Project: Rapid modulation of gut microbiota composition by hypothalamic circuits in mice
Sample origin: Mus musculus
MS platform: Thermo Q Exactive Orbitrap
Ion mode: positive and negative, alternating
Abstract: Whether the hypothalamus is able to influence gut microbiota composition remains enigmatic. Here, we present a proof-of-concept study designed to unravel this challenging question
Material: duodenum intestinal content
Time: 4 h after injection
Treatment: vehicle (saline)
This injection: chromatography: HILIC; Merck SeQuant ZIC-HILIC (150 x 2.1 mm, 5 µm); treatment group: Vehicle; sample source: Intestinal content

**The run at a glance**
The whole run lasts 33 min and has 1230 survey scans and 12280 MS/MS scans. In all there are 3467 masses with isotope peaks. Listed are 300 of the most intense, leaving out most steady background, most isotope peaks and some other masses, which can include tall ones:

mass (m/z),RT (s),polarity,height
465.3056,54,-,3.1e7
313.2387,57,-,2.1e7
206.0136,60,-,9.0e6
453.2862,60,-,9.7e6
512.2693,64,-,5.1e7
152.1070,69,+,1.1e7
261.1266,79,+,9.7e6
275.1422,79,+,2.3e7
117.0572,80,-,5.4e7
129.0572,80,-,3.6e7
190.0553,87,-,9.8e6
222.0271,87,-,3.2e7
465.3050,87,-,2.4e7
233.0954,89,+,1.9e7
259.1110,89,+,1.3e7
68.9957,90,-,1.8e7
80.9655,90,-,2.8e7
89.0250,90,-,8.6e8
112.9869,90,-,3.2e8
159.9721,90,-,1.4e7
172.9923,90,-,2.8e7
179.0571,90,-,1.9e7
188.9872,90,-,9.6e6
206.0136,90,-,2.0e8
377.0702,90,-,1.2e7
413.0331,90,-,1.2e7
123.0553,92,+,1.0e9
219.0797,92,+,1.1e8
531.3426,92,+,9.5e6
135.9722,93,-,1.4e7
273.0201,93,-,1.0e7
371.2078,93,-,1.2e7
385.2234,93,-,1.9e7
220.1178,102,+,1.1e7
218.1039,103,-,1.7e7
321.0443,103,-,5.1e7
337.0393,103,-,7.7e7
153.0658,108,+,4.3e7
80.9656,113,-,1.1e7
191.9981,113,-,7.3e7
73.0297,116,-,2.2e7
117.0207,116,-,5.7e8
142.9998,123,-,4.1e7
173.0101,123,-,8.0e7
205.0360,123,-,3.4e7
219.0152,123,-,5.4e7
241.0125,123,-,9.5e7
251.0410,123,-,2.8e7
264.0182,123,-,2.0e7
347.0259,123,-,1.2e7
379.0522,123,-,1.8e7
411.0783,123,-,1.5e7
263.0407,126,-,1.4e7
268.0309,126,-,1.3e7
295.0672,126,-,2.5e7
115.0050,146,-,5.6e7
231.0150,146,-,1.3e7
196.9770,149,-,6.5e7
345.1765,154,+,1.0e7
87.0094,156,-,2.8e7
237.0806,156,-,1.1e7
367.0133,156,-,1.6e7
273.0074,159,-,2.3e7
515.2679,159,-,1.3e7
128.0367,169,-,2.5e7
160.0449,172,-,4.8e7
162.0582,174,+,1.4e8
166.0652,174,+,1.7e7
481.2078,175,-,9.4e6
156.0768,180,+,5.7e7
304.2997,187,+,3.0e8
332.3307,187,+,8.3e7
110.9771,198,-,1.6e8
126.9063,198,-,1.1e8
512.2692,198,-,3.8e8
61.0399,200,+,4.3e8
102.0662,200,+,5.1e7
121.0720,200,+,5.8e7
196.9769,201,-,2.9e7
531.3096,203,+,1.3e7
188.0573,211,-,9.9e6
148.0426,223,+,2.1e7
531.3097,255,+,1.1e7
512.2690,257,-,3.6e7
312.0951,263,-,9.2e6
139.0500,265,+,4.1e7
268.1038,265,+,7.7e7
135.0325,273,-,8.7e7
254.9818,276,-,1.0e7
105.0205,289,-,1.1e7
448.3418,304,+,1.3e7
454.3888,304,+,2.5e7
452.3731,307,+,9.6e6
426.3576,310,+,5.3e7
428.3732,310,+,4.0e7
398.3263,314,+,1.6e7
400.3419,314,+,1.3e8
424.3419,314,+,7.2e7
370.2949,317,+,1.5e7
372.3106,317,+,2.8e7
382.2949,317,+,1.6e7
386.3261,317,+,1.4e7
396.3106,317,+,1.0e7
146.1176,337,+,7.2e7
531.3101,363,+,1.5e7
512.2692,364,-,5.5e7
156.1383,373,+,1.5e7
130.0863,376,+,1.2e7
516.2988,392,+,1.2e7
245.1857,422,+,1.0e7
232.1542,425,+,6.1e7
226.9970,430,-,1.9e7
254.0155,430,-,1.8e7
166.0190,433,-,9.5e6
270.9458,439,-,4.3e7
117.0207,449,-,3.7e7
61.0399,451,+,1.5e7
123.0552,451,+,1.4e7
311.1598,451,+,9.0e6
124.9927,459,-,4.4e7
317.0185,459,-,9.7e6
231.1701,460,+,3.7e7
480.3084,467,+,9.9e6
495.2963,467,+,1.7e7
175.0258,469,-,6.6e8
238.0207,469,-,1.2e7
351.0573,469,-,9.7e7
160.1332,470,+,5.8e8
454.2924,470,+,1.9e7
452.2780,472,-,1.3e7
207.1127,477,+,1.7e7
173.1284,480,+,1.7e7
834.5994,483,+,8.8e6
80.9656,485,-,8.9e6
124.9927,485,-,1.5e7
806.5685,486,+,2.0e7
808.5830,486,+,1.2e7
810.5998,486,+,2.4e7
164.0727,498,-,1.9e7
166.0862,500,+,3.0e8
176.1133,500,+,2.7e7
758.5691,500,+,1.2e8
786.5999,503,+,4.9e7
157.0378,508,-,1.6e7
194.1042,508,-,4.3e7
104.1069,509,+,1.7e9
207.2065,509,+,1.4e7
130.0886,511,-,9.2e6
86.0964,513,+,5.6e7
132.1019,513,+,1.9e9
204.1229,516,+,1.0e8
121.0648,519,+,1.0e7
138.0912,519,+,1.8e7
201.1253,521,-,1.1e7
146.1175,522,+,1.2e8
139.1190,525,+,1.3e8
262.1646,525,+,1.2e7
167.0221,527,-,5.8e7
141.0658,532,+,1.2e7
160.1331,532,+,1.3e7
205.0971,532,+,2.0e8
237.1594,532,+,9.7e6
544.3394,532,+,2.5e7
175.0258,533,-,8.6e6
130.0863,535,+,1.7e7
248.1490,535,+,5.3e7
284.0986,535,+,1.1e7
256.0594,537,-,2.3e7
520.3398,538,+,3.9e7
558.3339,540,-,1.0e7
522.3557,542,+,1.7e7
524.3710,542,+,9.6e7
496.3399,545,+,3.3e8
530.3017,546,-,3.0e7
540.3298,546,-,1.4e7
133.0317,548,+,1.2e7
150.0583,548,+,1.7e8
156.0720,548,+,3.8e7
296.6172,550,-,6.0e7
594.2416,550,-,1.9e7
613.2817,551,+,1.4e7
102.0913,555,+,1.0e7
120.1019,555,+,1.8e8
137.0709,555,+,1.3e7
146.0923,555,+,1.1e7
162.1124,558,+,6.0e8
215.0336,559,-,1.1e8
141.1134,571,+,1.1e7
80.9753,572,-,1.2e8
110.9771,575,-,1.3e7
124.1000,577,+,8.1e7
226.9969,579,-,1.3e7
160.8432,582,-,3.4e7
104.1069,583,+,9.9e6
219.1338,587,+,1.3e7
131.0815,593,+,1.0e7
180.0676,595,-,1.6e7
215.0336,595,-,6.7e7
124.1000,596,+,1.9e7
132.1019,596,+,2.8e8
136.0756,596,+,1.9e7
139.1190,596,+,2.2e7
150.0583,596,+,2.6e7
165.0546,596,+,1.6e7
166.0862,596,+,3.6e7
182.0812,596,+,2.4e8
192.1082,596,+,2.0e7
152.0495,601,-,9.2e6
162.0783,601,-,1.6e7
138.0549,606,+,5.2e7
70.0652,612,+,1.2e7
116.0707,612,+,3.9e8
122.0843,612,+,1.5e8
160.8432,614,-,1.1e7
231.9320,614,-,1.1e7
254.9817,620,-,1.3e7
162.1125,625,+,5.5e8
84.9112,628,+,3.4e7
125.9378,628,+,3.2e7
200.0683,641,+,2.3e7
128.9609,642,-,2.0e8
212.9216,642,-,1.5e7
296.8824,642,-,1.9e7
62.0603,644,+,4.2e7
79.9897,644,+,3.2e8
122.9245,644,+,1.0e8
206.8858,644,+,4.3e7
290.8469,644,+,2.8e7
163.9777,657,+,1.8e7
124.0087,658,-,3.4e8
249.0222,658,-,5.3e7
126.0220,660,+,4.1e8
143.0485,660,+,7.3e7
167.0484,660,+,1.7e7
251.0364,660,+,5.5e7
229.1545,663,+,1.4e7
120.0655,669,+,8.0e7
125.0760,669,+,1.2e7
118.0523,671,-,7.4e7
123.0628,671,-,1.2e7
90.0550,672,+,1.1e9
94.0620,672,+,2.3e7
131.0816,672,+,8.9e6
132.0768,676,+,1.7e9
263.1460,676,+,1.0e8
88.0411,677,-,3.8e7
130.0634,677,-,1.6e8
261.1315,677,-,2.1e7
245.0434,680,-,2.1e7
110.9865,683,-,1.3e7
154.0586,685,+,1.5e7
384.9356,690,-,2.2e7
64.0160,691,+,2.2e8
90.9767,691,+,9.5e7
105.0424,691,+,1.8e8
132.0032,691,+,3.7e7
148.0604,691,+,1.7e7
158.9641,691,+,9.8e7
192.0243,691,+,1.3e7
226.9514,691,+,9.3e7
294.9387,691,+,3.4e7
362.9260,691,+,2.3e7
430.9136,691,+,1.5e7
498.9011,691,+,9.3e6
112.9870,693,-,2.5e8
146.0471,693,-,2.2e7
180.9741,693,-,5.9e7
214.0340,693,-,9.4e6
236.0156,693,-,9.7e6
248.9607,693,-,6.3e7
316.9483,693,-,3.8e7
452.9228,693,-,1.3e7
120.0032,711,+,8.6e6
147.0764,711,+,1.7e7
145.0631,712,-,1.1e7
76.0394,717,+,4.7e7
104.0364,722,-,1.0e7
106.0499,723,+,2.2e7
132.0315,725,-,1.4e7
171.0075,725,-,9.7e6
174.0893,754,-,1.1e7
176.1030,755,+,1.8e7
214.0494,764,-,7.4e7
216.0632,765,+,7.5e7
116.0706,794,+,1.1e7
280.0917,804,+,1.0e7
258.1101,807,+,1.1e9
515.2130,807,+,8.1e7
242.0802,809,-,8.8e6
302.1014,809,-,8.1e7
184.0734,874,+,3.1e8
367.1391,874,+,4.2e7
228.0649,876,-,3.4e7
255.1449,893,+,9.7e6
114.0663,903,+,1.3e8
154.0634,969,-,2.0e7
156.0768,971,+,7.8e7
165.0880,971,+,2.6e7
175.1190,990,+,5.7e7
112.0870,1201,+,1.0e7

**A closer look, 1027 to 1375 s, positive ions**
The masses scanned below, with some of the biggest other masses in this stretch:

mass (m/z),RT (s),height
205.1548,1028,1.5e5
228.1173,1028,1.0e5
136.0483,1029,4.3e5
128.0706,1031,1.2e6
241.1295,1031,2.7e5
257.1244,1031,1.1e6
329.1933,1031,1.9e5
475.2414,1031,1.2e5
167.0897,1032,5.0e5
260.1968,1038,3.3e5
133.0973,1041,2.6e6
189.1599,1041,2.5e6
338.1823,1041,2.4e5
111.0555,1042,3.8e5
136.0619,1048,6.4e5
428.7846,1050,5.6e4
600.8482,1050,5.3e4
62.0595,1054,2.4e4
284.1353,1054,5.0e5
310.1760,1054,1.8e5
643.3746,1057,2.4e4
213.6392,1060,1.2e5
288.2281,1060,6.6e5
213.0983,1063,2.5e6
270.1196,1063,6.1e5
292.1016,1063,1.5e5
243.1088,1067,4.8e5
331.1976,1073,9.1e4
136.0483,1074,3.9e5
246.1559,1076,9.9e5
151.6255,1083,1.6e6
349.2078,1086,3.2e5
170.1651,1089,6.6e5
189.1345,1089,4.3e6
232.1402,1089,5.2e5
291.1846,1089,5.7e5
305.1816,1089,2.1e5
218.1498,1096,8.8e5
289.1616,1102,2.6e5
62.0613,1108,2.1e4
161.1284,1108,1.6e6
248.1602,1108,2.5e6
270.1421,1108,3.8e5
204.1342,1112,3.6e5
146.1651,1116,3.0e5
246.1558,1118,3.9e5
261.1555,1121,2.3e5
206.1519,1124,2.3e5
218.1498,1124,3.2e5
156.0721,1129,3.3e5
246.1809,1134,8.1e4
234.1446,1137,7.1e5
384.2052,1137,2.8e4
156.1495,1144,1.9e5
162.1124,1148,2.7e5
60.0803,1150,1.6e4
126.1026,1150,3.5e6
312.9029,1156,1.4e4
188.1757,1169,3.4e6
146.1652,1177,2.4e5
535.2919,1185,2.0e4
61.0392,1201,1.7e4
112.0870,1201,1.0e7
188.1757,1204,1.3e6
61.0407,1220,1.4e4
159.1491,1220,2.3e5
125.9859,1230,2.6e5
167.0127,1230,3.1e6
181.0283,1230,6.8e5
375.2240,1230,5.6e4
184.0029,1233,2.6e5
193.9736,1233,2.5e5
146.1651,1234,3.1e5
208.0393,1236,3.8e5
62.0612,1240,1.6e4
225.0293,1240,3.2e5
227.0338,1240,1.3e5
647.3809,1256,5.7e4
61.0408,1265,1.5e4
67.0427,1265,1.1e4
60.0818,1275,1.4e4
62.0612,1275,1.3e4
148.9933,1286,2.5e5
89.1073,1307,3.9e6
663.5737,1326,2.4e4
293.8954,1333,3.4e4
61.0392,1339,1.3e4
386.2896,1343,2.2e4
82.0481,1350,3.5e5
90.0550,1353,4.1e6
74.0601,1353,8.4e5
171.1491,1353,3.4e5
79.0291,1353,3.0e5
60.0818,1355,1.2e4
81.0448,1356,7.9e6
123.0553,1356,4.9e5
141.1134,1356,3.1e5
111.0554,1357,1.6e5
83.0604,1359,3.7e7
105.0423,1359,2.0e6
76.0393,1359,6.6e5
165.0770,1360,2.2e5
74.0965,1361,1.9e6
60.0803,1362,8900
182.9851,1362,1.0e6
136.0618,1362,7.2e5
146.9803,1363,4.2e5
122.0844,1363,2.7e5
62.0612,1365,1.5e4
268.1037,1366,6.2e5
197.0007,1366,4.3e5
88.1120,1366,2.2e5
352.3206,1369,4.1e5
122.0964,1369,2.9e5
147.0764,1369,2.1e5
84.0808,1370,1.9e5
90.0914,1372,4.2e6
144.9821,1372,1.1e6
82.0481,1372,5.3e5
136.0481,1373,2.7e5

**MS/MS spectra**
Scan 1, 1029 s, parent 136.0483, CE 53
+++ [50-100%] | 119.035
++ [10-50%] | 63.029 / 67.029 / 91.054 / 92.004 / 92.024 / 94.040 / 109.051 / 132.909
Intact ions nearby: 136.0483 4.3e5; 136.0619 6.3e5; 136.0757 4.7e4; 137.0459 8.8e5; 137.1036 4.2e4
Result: The ion is C4H7N3NaO+. Another ion of the same compound would help confirm this. The spectrum may be mixed.

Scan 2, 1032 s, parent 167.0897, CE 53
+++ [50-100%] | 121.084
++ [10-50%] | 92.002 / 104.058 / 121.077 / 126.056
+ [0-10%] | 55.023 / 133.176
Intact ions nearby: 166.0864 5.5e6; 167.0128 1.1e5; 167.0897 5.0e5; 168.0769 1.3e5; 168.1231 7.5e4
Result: Neutral losses: CH2O2 to 121.084. Best ion formula, uncertain: C9H12NO2+. What was isolated is the M+1 isotope of that ion.

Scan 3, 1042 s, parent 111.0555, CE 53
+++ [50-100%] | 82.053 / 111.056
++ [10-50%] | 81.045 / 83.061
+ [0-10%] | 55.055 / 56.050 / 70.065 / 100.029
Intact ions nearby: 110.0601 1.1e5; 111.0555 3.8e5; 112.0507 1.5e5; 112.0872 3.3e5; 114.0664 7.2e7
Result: Neutral losses: CO to 83.061, CH2O to 81.045. Likely Imidazole-4-acetaldehyde, O=CCc1c[nH]cn1 (C5H6N2O, [M+H]+).
Candidates for C5H6N2O [M+H]+, with the chance of each:
- 0.82 Imidazole-4-acetaldehyde, O=CCc1c[nH]cn1
- 0.18 something else

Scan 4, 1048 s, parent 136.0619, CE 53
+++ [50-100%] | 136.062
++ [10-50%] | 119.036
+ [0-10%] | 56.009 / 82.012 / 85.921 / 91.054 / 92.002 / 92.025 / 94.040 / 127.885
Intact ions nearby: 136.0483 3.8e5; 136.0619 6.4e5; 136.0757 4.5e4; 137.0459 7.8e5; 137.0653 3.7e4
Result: Neutral losses: NH3 to 119.036. The ion is C5H6N5+. A better scan would help confirm this.

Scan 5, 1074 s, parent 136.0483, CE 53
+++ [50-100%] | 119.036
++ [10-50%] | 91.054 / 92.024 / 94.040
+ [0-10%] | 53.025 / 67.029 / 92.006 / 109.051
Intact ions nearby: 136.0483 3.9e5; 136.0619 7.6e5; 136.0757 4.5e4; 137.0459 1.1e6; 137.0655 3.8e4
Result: By mass alone: 94.040 C4H4N3+, 92.024 C4H2N3+, 67.029 C3H3N2+. Formula: undetermined. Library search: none. The spectrum may be mixed.

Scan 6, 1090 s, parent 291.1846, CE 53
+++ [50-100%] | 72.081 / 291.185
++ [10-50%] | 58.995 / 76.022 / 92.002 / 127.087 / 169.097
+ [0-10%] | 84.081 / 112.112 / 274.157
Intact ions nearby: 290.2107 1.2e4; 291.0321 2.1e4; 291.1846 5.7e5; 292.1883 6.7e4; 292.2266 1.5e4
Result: By mass alone: 127.087 C6H11N2O+, 112.112 C7H14N+, 84.081 C5H10N+, 72.081 C4H10N+. Formula candidates: C12H27N4O2S+, score 0.22. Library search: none.

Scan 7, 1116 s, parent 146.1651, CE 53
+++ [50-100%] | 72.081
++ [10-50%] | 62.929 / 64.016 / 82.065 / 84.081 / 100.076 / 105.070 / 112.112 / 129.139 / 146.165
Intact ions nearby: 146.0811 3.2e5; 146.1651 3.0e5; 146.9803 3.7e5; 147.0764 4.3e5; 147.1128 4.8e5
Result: [M+H]+ of C7H19N3; probably spermidine, NCCCCNCCCN or a near isomer. The spectrum may be mixed.

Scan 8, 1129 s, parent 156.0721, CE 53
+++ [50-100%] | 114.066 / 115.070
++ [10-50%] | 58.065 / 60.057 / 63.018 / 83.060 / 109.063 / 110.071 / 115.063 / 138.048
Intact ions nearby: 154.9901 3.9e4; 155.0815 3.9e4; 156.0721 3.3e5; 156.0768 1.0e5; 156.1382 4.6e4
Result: By mass alone: 83.060 C4H7N2+. Formula: undetermined. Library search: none.

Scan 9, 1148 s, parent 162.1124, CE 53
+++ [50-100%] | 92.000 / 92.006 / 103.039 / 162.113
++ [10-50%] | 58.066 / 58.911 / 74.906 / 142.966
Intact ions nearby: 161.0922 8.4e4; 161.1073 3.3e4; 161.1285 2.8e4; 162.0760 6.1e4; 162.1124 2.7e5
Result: Neutral losses: C3H9N to 103.039. Assigned product ions: 103.039 C4H7O3+, 58.066 C3H8N+. Best ion formula, uncertain: C7H16NO3+. Some main peaks are unassigned, so the spectrum may be mixed.

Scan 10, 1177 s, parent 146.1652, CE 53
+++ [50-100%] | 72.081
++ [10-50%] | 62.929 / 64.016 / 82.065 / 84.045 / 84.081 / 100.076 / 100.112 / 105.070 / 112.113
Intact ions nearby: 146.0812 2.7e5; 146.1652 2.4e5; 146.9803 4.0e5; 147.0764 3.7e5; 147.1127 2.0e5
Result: Likely formula C7H19N3 ([M+H]+, ion C7H20N3+). The spectrum may be mixed.

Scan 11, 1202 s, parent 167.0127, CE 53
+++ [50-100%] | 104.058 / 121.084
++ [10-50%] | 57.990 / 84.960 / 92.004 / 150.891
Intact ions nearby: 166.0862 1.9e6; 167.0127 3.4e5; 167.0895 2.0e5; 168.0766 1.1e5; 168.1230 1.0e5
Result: Reads as inorganic or metal-containing ion. A better scan would help confirm this.

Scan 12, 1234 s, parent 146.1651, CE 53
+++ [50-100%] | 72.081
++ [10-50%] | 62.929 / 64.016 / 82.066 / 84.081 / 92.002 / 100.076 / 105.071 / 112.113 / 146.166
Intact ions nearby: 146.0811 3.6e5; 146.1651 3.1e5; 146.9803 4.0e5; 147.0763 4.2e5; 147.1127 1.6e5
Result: Likely formula C7H19N3 ([M+H]+, ion C7H20N3+). Some main peaks are unassigned, so the spectrum may be mixed. The spectrum may be mixed.

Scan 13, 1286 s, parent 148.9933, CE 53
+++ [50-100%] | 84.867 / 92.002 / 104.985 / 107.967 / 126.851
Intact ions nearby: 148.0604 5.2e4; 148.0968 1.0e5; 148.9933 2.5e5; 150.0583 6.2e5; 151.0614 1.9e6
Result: Reads as inorganic or metal-containing ion.

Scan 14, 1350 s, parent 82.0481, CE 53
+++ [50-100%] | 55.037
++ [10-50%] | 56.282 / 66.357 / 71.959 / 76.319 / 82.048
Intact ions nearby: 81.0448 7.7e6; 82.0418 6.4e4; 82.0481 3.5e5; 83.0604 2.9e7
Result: Neutral losses: HCN to 55.037. The ion is C4H5N2+. What was isolated is the M+1 isotope of that ion.

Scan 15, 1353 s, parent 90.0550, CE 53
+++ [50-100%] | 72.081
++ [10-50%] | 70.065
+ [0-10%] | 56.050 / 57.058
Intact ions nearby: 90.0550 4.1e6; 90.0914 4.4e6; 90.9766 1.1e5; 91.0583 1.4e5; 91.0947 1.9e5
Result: The ion is C3H8NO2+. Some main peaks are unassigned, so the spectrum may be mixed. The spectrum may be mixed.

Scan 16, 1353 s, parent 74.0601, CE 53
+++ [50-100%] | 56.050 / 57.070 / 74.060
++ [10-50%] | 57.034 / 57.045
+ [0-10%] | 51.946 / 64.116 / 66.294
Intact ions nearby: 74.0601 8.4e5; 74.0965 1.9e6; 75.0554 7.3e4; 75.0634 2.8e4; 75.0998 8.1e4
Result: Neutral losses: NH3 to 57.034, H2O to 56.050. Likely formula C3H7NO ([M+H]+, ion C3H8NO+). A better scan would help confirm this. The spectrum may be mixed.
Candidates for C3H7NO [M+H]+, with the chance of each:
- 0.23 Dimethylformamide, CN(C)C=O
- 0.06 N-Methylacetamide, CNC(C)=O
- 0.06 Aminoacetone, CC(=O)CN
- 0.05 Acetone oxime, CC(C)=NO
- 0.04 Oxazolidine, C1COCN1
- 0.56 something else

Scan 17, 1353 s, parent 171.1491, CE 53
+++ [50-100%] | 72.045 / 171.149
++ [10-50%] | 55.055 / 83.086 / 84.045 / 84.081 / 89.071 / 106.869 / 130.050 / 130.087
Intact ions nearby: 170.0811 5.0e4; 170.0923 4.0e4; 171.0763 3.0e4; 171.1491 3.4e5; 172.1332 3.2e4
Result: Assigned product ions: 89.071 C3H9N2O+, 72.045 C3H6NO+. [M+H]+ of C9H18N2O; best candidate, uncertain: 3-Cyclohexyl-1,1-dimethylurea, CN(C)C(=O)NC1CCCCC1.
Candidates for C9H18N2O [M+H]+, with the chance of each:
- 0.61 3-Cyclohexyl-1,1-dimethylurea, CN(C)C(=O)NC1CCCCC1
- 0.10 N,N,4,4,6-pentamethyl-5,6-dihydro-1,3-oxazin-2-amine, CC1CC(C)(C)N=C(N(C)C)O1
- 0.29 something else

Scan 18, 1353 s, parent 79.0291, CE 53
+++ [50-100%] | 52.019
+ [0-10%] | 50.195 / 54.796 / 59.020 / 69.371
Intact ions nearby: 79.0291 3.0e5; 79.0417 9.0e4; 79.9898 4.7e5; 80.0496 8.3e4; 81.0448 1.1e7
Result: Neutral losses: HCN to 52.019. Likely formula C4H2N2 ([M+H]+, ion C4H3N2+). A better scan would help confirm this.
Candidates for C4H2N2 [M+H]+, with the chance of each:
- 0.36 fumaronitrile, N#CC=CC#N
- 0.64 something else

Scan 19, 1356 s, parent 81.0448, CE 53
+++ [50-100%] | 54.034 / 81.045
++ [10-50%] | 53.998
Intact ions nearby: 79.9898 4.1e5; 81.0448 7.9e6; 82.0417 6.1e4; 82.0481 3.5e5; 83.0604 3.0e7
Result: Neutral losses: HCN to 54.034. Likely formula C4H4N2 ([M+H]+, ion C4H5N2+).
Candidates for C4H4N2 [M+H]+, with the chance of each:
- 0.29 Pyrimidine, c1cncnc1
- 0.07 Pyridazine, c1ccnnc1
- 0.07 Pyrazine, c1cnccn1
- 0.57 something else

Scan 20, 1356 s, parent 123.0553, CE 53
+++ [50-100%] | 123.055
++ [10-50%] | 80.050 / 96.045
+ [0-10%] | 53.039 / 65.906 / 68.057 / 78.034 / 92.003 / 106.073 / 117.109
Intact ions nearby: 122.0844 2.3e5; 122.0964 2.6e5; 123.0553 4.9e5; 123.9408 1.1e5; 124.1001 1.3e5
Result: Neutral losses: HCN to 96.045, HNCO to 80.050. Peaks explained: 96.045 C5H6NO+, 80.050 C5H6N+. [M+H]+ of C6H6N2O; best candidate, uncertain: Nicotinamide, NC(=O)c1cccnc1. Class: Pyridines and derivatives.
Candidates for C6H6N2O [M+H]+, with the chance of each:
- 0.62 Nicotinamide, NC(=O)c1cccnc1
- 0.38 something else

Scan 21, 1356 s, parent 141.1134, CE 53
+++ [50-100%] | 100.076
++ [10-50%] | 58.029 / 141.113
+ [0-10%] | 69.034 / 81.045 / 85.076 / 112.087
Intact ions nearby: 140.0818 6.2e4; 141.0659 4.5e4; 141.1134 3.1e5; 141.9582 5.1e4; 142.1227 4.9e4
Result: The ion is C6H13N4+.

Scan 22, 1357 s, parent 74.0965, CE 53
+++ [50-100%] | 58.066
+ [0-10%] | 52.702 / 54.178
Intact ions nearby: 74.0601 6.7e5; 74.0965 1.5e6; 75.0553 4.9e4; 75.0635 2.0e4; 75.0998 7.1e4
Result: Likely formula C4H11N ([M+H]+, ion C4H12N+). Class: Organonitrogen compounds. A better scan would help confirm this.
Candidates, with the chance of each:
- 0.12 N-methylpropylamine, CCCNC as [M+H]+
- 0.06 Diethylamine, CCNCC as [M+H]+
- 0.06 N-Butylamine, CCCCN as [M+H]+
- 0.04 Tetramethylammonium, C[N+](C)(C)C as [M]+
- 0.72 something else

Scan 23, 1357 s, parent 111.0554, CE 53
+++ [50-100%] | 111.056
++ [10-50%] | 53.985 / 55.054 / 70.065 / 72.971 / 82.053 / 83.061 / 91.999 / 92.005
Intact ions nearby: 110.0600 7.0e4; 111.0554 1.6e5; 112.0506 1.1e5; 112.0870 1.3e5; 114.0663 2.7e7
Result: Neutral losses: CO to 83.061. Likely formula C5H6N2O ([M+H]+, ion C5H7N2O+). A better scan would help confirm this.
Candidates for C5H6N2O [M+H]+, with the chance of each:
- 0.44 Imidazole-4-acetaldehyde, O=CCc1c[nH]cn1
- 0.07 2-(1H-imidazol-2-yl)ethenol, OC=Cc1ncc[nH]1
- 0.04 1,2-dihydropyrazine-2-carbaldehyde, O=CC1C=NC=CN1
- 0.45 something else

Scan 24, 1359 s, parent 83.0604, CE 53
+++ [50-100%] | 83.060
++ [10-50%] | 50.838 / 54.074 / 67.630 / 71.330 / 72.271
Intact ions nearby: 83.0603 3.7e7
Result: Best ion formula, uncertain: C4H7N2+. A better scan would help confirm this.

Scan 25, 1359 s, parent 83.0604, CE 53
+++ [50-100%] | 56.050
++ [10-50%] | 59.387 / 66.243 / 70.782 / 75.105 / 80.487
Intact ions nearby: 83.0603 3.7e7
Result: Neutral losses: HCN to 56.050. The ion is C4H7N2+. A better scan would help confirm this. Some main peaks are unassigned, so the spectrum may be mixed.

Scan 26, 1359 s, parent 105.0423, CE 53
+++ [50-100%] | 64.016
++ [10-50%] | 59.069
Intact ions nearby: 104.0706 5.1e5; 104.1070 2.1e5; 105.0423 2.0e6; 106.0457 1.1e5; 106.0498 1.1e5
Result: Best ion formula, uncertain: C4H6N2Na+.

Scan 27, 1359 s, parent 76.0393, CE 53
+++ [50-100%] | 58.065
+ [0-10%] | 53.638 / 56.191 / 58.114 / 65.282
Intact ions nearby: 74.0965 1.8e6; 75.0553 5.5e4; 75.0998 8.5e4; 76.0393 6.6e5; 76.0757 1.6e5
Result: The ion is C2H6NO2+. A better scan would help confirm this. Some main peaks are unassigned, so the spectrum may be mixed.

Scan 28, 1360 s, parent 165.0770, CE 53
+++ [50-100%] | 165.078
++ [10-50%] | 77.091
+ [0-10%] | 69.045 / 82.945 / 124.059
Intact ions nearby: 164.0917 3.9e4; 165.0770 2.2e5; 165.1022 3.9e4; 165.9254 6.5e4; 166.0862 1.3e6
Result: The ion is C7H9N4O+. A better scan would help confirm this.

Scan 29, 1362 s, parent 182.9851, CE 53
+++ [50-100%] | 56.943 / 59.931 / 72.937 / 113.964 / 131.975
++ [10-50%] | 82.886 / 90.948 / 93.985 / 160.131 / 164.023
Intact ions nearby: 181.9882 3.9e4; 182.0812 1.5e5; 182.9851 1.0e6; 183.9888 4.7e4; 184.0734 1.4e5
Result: Reads as inorganic or metal-containing ion.

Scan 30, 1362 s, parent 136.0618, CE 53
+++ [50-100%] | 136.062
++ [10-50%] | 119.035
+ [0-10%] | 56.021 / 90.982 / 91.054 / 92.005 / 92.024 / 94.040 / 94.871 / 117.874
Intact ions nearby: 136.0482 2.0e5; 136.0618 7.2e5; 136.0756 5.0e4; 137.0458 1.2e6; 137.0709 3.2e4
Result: Neutral losses: NH3 to 119.035. The ion is C5H6N5+. Class: Imidazopyrimidines. A better scan would help confirm this.

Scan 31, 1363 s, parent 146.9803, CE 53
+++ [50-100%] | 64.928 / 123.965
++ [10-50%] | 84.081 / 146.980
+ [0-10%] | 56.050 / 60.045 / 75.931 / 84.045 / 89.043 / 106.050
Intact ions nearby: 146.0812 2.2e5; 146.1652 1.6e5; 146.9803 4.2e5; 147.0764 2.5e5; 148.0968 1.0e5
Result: Reads as inorganic or metal-containing ion.

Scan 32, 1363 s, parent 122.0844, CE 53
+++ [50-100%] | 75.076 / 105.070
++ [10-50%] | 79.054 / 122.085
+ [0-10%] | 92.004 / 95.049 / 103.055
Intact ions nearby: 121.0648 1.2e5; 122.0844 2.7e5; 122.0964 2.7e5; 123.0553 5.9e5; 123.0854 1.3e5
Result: By mass alone: 79.054 C6H7+. Formula: undetermined. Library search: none. The spectrum may be mixed.

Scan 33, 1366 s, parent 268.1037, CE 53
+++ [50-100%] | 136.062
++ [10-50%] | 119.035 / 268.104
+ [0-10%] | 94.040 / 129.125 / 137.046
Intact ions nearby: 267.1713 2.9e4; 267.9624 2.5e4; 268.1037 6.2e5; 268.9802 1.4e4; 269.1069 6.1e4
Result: Neutral losses: C5H8O4 to 136.062. Likely Adenosine, Nc1ncnc2c1ncn2C1OC(CO)C(O)C1O (C10H13N5O4, [M+H]+).
Candidates for C10H13N5O4 [M+H]+, with the chance of each:
- 0.84 Adenosine, Nc1ncnc2c1ncn2C1OC(CO)C(O)C1O
- 0.16 something else

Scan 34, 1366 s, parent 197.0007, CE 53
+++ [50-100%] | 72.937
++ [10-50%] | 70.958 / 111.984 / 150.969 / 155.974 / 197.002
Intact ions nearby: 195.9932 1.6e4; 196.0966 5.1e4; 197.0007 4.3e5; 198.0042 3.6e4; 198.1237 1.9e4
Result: Reads as inorganic or metal-containing ion.

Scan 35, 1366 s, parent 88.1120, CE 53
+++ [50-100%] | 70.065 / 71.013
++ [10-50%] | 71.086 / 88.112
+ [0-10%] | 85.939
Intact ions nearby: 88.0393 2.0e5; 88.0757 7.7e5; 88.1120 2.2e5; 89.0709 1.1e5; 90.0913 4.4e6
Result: The ion is C5H14N+. The spectrum may be mixed.

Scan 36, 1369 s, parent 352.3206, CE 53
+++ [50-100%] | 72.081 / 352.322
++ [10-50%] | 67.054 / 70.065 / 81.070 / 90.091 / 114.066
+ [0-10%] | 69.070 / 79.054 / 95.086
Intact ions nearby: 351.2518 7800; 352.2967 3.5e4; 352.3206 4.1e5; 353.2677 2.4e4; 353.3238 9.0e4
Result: [M+H]+ of C22H41NO2; a weak lead is 2-(dimethylamino)ethyl (9Z,12Z)-octadeca-9,12-dienoate, CCCCCC=CCC=CCCCCCCCC(=O)OCCN(C)C or something close to it.

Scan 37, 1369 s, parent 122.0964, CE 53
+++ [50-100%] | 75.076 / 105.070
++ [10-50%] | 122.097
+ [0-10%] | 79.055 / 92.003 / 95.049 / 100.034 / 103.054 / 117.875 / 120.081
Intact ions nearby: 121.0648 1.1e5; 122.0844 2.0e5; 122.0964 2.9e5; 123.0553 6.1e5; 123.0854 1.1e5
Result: Neutral losses: NH3 to 105.070. The ion is C8H12N+. The spectrum may be mixed.

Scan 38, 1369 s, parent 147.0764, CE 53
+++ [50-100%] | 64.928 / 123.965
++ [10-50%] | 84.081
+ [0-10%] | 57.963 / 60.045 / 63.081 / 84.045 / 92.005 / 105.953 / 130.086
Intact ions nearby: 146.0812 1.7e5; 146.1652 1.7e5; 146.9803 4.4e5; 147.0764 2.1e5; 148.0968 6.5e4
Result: The ion is C5H11N2O3+. Some main peaks are unassigned, so the spectrum may be mixed. The spectrum may be mixed.

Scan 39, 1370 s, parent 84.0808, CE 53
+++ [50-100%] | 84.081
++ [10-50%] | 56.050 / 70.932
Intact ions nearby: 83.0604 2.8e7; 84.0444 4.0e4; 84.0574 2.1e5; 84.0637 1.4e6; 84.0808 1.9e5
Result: Neutral losses: C2H4 to 56.050. The ion is C5H10N+. A better scan would help confirm this. The spectrum may be mixed.
Candidates for C5H9N [M+H]+, with the chance of each:
- 0.07 2-Methylbutyronitrile, CCC(C)C#N
- 0.03 1-methyl-1-azaspiro[2.2]pentane, CN1CC12CC2
- 0.03 N-ethylcyclopropen-1-amine, CCNC1=CC1
- 0.87 something else

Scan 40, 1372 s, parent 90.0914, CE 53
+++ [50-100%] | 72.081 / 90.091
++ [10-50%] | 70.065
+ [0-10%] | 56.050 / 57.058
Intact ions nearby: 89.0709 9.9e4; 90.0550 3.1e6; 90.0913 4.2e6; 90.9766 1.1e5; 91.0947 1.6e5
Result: Neutral losses: H2O to 72.081. Likely Dimethylethanolamine, CN(C)CCO (C4H11NO, [M+H]+).
Candidates for C4H11NO [M+H]+, with the chance of each:
- 0.77 Dimethylethanolamine, CN(C)CCO
- 0.23 something else

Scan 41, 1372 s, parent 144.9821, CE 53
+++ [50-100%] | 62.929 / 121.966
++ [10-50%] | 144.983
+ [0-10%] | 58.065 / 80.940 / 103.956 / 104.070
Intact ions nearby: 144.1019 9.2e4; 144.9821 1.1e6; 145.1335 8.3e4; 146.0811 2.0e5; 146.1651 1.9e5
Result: Reads as inorganic or metal-containing ion.

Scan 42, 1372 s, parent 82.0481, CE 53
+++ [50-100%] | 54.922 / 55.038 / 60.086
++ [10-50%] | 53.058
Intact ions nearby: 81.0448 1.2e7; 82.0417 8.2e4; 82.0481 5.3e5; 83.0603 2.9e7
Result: Neutral losses: HCN to 55.038. The ion is C4H5N2+. What was isolated is the M+1 isotope of that ion.

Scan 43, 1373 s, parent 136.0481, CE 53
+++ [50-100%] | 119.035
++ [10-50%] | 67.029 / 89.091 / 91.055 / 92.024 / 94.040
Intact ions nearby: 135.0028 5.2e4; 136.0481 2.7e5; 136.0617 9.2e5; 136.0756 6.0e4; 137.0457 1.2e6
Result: The ion is C4H7N3NaO+. Another ion of the same compound would help confirm this. The spectrum may be mixed.

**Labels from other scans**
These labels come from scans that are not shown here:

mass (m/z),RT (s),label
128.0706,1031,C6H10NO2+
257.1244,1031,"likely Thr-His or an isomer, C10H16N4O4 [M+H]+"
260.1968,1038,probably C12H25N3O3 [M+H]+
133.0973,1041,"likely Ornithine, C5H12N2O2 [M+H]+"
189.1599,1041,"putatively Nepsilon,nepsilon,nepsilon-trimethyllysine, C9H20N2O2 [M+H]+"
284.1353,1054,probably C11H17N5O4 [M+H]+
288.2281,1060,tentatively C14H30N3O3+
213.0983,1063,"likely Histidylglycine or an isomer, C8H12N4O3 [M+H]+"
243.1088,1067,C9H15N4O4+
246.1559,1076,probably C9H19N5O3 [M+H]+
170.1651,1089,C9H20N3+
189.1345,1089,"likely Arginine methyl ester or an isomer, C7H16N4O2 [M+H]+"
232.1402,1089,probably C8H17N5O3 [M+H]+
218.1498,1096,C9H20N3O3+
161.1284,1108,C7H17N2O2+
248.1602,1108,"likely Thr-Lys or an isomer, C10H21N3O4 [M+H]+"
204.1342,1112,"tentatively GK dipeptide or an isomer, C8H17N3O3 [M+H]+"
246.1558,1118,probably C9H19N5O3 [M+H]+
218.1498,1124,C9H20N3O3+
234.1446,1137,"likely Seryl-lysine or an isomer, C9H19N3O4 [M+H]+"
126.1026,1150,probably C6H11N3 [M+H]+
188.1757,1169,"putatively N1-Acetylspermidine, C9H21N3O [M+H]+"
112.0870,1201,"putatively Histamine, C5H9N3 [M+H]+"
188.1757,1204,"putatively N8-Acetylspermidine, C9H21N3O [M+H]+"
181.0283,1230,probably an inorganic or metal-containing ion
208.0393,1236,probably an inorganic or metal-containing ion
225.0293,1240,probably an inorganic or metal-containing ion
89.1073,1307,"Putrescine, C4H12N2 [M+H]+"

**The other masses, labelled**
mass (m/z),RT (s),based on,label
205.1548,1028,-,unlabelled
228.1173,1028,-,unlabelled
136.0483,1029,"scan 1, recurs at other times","probably C4H7N3NaO+ (the spectrum may be mixed) (perhaps background, or a peak's tail)"
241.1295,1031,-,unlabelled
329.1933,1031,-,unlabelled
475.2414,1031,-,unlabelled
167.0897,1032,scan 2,perhaps an isotope peak of C9H12NO2+
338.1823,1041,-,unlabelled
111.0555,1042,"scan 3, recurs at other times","likely Imidazole-4-acetaldehyde, C5H6N2O [M+H]+ (perhaps background, or a peak's tail)"
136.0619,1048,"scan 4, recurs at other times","probably C5H6N5+ (perhaps background, or a peak's tail)"
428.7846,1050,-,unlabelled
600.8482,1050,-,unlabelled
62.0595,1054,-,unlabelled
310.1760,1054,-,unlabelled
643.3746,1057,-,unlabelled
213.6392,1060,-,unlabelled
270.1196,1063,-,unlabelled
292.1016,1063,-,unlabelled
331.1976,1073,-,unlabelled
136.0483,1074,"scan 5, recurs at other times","unlabelled (perhaps background, or a peak's tail)"
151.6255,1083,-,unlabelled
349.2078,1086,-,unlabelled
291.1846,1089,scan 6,unlabelled
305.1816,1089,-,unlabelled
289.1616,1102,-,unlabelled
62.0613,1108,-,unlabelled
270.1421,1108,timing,probably [M+Na]+ of the molecule that gives 248.1602 (likely Thr-Lys or an isomer)
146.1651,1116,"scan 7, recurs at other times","likely spermidine or an isomer, C7H19N3 [M+H]+ (the spectrum may be mixed) (perhaps background, or a peak's tail)"
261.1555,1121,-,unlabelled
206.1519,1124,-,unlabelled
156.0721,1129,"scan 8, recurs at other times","unlabelled (perhaps background, or a peak's tail)"
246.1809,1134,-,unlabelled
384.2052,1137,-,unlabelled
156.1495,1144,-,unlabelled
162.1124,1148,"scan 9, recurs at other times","tentatively C7H16NO3+ (the spectrum may be mixed) (perhaps background, or a peak's tail)"
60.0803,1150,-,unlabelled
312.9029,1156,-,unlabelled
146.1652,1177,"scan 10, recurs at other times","probably C7H19N3 [M+H]+ (the spectrum may be mixed) (perhaps background, or a peak's tail)"
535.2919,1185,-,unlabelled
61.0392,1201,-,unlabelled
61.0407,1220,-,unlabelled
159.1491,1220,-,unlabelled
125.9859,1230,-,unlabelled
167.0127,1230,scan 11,probably an inorganic or metal-containing ion
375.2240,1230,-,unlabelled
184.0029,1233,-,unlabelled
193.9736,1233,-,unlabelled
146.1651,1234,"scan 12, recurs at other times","probably C7H19N3 [M+H]+ (the spectrum may be mixed) (perhaps background, or a peak's tail)"
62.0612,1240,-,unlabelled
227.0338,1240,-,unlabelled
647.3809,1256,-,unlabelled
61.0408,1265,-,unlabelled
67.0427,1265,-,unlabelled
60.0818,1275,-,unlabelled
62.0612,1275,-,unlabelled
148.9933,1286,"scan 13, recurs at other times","probably an inorganic or metal-containing ion (perhaps background, or a peak's tail)"
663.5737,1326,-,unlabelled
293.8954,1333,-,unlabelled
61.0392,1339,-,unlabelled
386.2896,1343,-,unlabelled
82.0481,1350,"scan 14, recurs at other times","perhaps an isotope peak of C4H5N2+ (perhaps background, or a peak's tail)"
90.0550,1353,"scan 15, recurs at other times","probably C3H8NO2+ (the spectrum may be mixed) (perhaps background, or a peak's tail)"
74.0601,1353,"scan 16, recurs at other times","probably C3H7NO [M+H]+ (the spectrum may be mixed) (perhaps background, or a peak's tail)"
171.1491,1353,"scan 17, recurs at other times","tentatively 3-Cyclohexyl-1,1-dimethylurea, C9H18N2O [M+H]+ (perhaps background, or a peak's tail)"
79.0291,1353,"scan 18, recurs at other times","probably C4H2N2 [M+H]+ (perhaps background, or a peak's tail)"
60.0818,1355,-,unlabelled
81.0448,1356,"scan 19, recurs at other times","probably C4H4N2 [M+H]+ (perhaps background, or a peak's tail)"
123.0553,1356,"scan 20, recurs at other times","tentatively Nicotinamide, C6H6N2O [M+H]+ (perhaps background, or a peak's tail)"
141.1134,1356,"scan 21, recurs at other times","probably C6H13N4+ (perhaps background, or a peak's tail)"
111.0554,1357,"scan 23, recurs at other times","probably C5H6N2O [M+H]+ (perhaps background, or a peak's tail)"
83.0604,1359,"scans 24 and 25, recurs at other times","tentatively C4H7N2+ (perhaps background, or a peak's tail)"
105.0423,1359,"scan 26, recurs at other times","tentatively C4H6N2Na+ (perhaps background, or a peak's tail)"
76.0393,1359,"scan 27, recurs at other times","probably C2H6NO2+ (the spectrum may be mixed) (perhaps background, or a peak's tail)"
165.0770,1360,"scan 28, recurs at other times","probably C7H9N4O+ (perhaps background, or a peak's tail)"
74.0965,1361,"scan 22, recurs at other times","probably C4H11N [M+H]+ (perhaps background, or a peak's tail)"
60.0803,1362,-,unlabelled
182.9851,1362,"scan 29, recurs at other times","probably an inorganic or metal-containing ion (perhaps background, or a peak's tail)"
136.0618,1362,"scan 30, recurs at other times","probably C5H6N5+ (perhaps background, or a peak's tail)"
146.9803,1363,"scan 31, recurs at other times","probably an inorganic or metal-containing ion (perhaps background, or a peak's tail)"
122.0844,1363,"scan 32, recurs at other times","unlabelled (perhaps background, or a peak's tail)"
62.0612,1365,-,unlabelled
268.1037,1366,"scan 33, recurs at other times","likely Adenosine, C10H13N5O4 [M+H]+ (perhaps background, or a peak's tail)"
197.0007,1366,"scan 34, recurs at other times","probably an inorganic or metal-containing ion (perhaps background, or a peak's tail)"
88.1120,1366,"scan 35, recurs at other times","probably C5H14N+ (the spectrum may be mixed) (perhaps background, or a peak's tail)"
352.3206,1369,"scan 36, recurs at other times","tentatively 2-(dimethylamino)ethyl (9Z,12Z)-octadeca-9,12-dienoate or an isomer, C22H41NO2 [M+H]+ (perhaps background, or a peak's tail)"
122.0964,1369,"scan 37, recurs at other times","probably C8H12N+ (the spectrum may be mixed) (perhaps background, or a peak's tail)"
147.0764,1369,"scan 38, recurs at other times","probably C5H11N2O3+ (the spectrum may be mixed) (perhaps background, or a peak's tail)"
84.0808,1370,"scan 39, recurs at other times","probably C5H10N+ (the spectrum may be mixed) (perhaps background, or a peak's tail)"
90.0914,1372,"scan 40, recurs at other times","likely Dimethylethanolamine, C4H11NO [M+H]+ (perhaps background, or a peak's tail)"
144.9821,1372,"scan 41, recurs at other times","probably an inorganic or metal-containing ion (perhaps background, or a peak's tail)"
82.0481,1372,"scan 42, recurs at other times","perhaps an isotope peak of C4H5N2+ (perhaps background, or a peak's tail)"
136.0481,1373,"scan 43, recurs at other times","probably C4H7N3NaO+ (the spectrum may be mixed) (perhaps background, or a peak's tail)"

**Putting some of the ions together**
- At 1108 s, 2 masses probably come from one molecule, likely Thr-Lys or an isomer (C10H21N3O4): 248.1602 [M+H]+ and 270.1421 [M+Na]+.